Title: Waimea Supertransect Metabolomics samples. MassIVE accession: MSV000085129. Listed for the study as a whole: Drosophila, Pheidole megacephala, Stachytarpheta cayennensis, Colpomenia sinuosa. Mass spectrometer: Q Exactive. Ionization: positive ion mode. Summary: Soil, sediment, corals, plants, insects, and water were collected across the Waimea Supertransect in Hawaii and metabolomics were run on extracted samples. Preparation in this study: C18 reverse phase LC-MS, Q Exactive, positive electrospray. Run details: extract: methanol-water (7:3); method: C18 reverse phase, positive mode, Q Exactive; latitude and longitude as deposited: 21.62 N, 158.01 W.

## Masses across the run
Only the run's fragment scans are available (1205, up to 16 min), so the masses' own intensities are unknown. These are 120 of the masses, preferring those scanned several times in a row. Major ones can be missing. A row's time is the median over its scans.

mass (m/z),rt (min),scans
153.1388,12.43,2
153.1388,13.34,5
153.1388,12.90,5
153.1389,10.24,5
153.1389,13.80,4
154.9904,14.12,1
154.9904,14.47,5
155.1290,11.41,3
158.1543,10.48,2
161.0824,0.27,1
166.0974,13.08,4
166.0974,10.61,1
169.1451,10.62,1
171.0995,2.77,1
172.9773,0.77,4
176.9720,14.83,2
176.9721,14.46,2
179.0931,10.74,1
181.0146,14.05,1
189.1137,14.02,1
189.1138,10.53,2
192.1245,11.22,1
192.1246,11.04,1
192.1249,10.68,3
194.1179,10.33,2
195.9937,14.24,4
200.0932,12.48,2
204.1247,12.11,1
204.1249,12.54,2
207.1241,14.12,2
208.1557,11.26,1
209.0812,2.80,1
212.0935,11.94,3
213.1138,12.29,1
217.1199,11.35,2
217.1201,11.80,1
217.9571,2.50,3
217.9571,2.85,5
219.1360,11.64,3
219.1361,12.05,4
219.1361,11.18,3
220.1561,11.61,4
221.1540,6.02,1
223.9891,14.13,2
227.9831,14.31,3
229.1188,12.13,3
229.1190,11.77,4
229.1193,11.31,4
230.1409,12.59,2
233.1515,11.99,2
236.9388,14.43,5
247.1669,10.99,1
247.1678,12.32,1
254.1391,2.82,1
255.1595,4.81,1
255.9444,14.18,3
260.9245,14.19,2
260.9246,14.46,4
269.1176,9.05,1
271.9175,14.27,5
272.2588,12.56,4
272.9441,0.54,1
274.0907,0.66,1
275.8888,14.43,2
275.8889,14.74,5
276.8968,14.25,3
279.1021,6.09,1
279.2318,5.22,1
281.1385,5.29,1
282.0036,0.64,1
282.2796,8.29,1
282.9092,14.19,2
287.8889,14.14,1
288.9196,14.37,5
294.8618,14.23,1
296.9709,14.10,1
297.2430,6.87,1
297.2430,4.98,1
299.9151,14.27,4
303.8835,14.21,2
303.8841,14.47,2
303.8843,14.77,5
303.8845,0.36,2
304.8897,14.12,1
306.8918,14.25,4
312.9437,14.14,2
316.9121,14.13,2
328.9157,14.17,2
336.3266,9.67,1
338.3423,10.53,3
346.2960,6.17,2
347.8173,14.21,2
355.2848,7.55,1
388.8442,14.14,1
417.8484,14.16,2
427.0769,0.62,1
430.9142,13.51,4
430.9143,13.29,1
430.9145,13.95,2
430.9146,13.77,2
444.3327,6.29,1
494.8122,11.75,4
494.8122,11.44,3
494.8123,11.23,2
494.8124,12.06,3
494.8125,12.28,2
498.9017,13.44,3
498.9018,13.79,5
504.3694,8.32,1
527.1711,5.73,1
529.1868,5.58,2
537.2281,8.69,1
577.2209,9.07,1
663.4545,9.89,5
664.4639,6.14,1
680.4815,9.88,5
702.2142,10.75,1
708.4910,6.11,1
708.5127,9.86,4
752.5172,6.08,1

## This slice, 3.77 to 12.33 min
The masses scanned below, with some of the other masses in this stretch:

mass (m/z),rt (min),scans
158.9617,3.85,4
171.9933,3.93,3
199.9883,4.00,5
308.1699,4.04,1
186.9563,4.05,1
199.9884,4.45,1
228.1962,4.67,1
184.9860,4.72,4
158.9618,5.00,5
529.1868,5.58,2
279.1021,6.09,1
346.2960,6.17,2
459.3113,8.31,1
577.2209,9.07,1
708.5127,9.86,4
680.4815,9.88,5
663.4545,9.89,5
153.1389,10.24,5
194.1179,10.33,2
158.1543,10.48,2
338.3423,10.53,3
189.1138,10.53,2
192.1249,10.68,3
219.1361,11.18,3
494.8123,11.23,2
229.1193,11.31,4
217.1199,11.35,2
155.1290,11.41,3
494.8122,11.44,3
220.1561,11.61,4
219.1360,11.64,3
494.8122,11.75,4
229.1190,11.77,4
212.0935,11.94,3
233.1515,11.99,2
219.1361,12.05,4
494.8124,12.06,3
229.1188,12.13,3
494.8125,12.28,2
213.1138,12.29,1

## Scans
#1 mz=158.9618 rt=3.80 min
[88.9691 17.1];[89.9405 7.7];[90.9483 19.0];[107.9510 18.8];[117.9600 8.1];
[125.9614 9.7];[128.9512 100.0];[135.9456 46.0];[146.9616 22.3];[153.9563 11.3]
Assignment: Reads as salt cluster ion.

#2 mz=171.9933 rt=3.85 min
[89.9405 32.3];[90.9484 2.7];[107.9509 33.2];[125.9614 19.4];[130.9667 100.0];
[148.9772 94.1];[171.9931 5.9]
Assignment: Reads as inorganic or metal-containing ion.

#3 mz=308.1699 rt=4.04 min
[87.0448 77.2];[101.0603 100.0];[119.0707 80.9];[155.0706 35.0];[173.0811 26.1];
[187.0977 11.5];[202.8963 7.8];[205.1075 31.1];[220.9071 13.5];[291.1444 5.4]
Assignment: [M+NH4]+ of C13H22O7; best candidate, uncertain: COC(=O)CC(C)OC(=O)CC(C)OC(=O)CC(C)O. Likely class: Carboxylic acids and derivatives.
Peak formulas, by exact mass: 291.1444 C13H23O7+ | 205.1075 C9H17O5+ | 187.0977 C9H15O4+ | 173.0811 C8H13O4+ | 155.0706 C8H11O3+ | 119.0707 C5H11O3+ | 101.0603 C5H9O2+ | 87.0448 C4H7O2+
Structure candidates for C13H22O7 [M+NH4]+, most likely first: COC(=O)CC(C)OC(=O)CC(C)OC(=O)CC(C)O: 0.51 | other: 0.49

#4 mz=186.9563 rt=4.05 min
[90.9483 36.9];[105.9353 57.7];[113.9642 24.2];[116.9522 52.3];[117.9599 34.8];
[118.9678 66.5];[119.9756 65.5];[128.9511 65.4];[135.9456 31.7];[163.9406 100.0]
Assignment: Reads as inorganic or metal-containing ion.

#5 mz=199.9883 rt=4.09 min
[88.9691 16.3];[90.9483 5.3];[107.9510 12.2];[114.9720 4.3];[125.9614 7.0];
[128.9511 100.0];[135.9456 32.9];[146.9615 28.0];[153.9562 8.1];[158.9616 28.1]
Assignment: Reads as inorganic or metal-containing ion.

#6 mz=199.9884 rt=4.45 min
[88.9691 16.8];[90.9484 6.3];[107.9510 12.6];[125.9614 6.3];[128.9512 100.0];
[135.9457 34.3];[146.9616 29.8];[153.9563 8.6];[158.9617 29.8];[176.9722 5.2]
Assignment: Reads as inorganic or metal-containing ion.

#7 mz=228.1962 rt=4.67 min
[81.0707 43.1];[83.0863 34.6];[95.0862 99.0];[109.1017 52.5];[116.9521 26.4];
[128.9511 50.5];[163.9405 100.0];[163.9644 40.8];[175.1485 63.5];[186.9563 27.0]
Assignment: The ion is C13H26NO2+.
Peak formulas, by exact mass: 175.1485 C13H19+ | 109.1017 C8H13+ | 95.0862 C7H11+ | 83.0863 C6H11+ | 81.0707 C6H9+

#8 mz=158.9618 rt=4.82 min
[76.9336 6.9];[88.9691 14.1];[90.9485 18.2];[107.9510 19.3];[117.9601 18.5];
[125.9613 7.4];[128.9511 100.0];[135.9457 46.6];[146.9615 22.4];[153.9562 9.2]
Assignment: Reads as salt cluster ion.

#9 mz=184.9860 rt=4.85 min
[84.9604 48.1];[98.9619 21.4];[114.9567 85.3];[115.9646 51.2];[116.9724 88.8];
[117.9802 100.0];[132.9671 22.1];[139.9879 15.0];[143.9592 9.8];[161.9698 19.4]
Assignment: Reads as inorganic or metal-containing ion.

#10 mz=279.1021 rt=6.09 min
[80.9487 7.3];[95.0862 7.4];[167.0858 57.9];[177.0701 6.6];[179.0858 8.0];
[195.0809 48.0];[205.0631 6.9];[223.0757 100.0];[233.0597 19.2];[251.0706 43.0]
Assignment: The ion is C18H15O3+.
Peak formulas, by exact mass: 251.0706 C16H11O3+ | 233.0597 C16H9O2+ | 223.0757 C15H11O2+ | 195.0809 C14H11O+ | 179.0858 C14H11+ | 177.0701 C14H9+ | 167.0858 C13H11+

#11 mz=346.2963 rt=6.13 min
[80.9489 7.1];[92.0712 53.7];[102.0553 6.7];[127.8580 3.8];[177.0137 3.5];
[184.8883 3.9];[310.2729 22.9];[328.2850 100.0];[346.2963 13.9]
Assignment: C19H40NO4+; most likely C19H39NO4 as [M+H]+. No structure assigned.
Peak formulas, by exact mass: 346.2963 precursor | 328.2850 C19H38NO3+ | 102.0553 C4H8NO2+ | 92.0712 C3H10NO2+
Structure candidates for C19H39NO4 [M+H]+, most likely first: CCCCCCCCCCCCCCC(O)C(=O)NC(CO)CO (in silico): 0.14 | other: 0.86

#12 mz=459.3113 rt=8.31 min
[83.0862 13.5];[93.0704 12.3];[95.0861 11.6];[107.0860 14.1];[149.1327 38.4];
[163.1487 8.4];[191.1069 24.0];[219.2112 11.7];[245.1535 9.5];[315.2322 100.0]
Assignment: The ion is C28H43O5+. Likely class: Prenol lipids.
Peak formulas, by exact mass: 315.2322 C21H31O2+ | 219.2112 C16H27+ | 191.1069 C12H15O2+ | 163.1487 C12H19+ | 149.1327 C11H17+ | 107.0860 C8H11+ | 95.0861 C7H11+ | 93.0704 C7H9+ | 83.0862 C6H11+

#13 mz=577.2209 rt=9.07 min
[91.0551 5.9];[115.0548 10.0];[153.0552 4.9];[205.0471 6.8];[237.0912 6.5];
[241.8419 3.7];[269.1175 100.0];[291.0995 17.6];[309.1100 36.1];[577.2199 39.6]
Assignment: C34H34NaO7+; most likely C34H34O7 as [M+Na]+. No structure assigned.
Peak formulas, by exact mass: 577.2199 precursor | 309.1100 C17H18NaO4+ | 291.0995 C17H16NaO3+ | 269.1175 C17H17O3+ | 237.0912 C16H13O2+ | 205.0471 C9H10NaO4+ | 153.0552 C8H9O3+ | 115.0548 C9H7+ | 91.0551 C7H7+
Structure candidates for C34H34O7 [M+Na]+, most likely first: COc1cc(OC)c2c(c1)OC(c1ccccc1)CC2OC1CC(c2ccccc2)Oc2cc(OC)cc(OC)c21 (in silico): 0.14 | COc1cc(O)c(C(C=Cc2ccccc2)OC(C=Cc2ccccc2)c2c(O)cc(OC)cc2OC)c(OC)c1 (in silico): 0.04 | other: 0.82

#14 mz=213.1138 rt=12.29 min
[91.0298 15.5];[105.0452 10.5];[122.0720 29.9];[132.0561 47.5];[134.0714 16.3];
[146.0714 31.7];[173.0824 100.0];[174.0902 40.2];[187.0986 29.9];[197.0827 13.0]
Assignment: Best ion formula, uncertain: C12H13N4+. This ion alone may not settle the call.
Peak formulas, by exact mass: 197.0827 C11H9N4+ | 187.0986 C10H11N4+ | 174.0902 C9H10N4+• | 173.0824 C9H9N4+ | 146.0714 C8H8N3+ | 134.0714 C7H8N3+ | 132.0561 C7H6N3+ | 122.0720 C6H8N3+ | 105.0452 C6H5N2+ | 91.0298 C5H3N2+

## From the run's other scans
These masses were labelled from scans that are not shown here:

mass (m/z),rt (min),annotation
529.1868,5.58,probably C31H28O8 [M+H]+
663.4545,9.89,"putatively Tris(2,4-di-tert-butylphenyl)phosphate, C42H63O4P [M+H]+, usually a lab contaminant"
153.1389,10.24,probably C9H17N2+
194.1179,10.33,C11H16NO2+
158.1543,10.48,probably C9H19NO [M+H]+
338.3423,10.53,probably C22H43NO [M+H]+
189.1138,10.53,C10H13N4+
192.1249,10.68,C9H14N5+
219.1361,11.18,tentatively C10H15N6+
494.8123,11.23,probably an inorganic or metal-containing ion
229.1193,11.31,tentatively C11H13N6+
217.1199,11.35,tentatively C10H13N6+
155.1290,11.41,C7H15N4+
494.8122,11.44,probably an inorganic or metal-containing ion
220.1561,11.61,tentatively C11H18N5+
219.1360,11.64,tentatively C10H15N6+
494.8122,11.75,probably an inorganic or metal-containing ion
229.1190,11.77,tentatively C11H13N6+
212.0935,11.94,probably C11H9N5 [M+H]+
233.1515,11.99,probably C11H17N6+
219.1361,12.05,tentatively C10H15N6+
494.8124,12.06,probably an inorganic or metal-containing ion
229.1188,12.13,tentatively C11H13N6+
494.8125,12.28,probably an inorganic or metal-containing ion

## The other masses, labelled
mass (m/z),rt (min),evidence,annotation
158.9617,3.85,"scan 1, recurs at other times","probably a salt cluster ion (perhaps background, or a peak's tail)"
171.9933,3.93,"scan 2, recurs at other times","probably an inorganic or metal-containing ion (perhaps background, or a peak's tail)"
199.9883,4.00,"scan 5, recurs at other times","probably an inorganic or metal-containing ion (perhaps background, or a peak's tail)"
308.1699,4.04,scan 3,"tentatively COC(=O)CC(C)OC(=O)CC(C)OC(=O)CC(C)O, C13H22O7 [M+NH4]+"
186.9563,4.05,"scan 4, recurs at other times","probably an inorganic or metal-containing ion (perhaps background, or a peak's tail)"
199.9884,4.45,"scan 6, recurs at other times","probably an inorganic or metal-containing ion (perhaps background, or a peak's tail)"
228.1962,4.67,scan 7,C13H26NO2+
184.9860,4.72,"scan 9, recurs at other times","probably an inorganic or metal-containing ion (perhaps background, or a peak's tail)"
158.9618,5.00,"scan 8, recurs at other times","probably a salt cluster ion (perhaps background, or a peak's tail)"
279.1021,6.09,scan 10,C18H15O3+
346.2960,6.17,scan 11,probably C19H39NO4 [M+H]+
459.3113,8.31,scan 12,C28H43O5+
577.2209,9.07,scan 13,probably C34H34O7 [M+Na]+
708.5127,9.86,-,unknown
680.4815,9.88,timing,"probably [M+NH4]+ of the molecule that gives 663.4545 (putatively Tris(2,4-di-tert-butylphenyl)phosphate), usually a lab contaminant"
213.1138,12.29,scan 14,tentatively C12H13N4+

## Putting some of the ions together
- At 9.89 min, 2 masses probably come from one molecule, putatively Tris(2,4-di-tert-butylphenyl)phosphate (C42H63O4P), usually a lab contaminant: 663.4545 [M+H]+ and 680.4815 [M+NH4]+.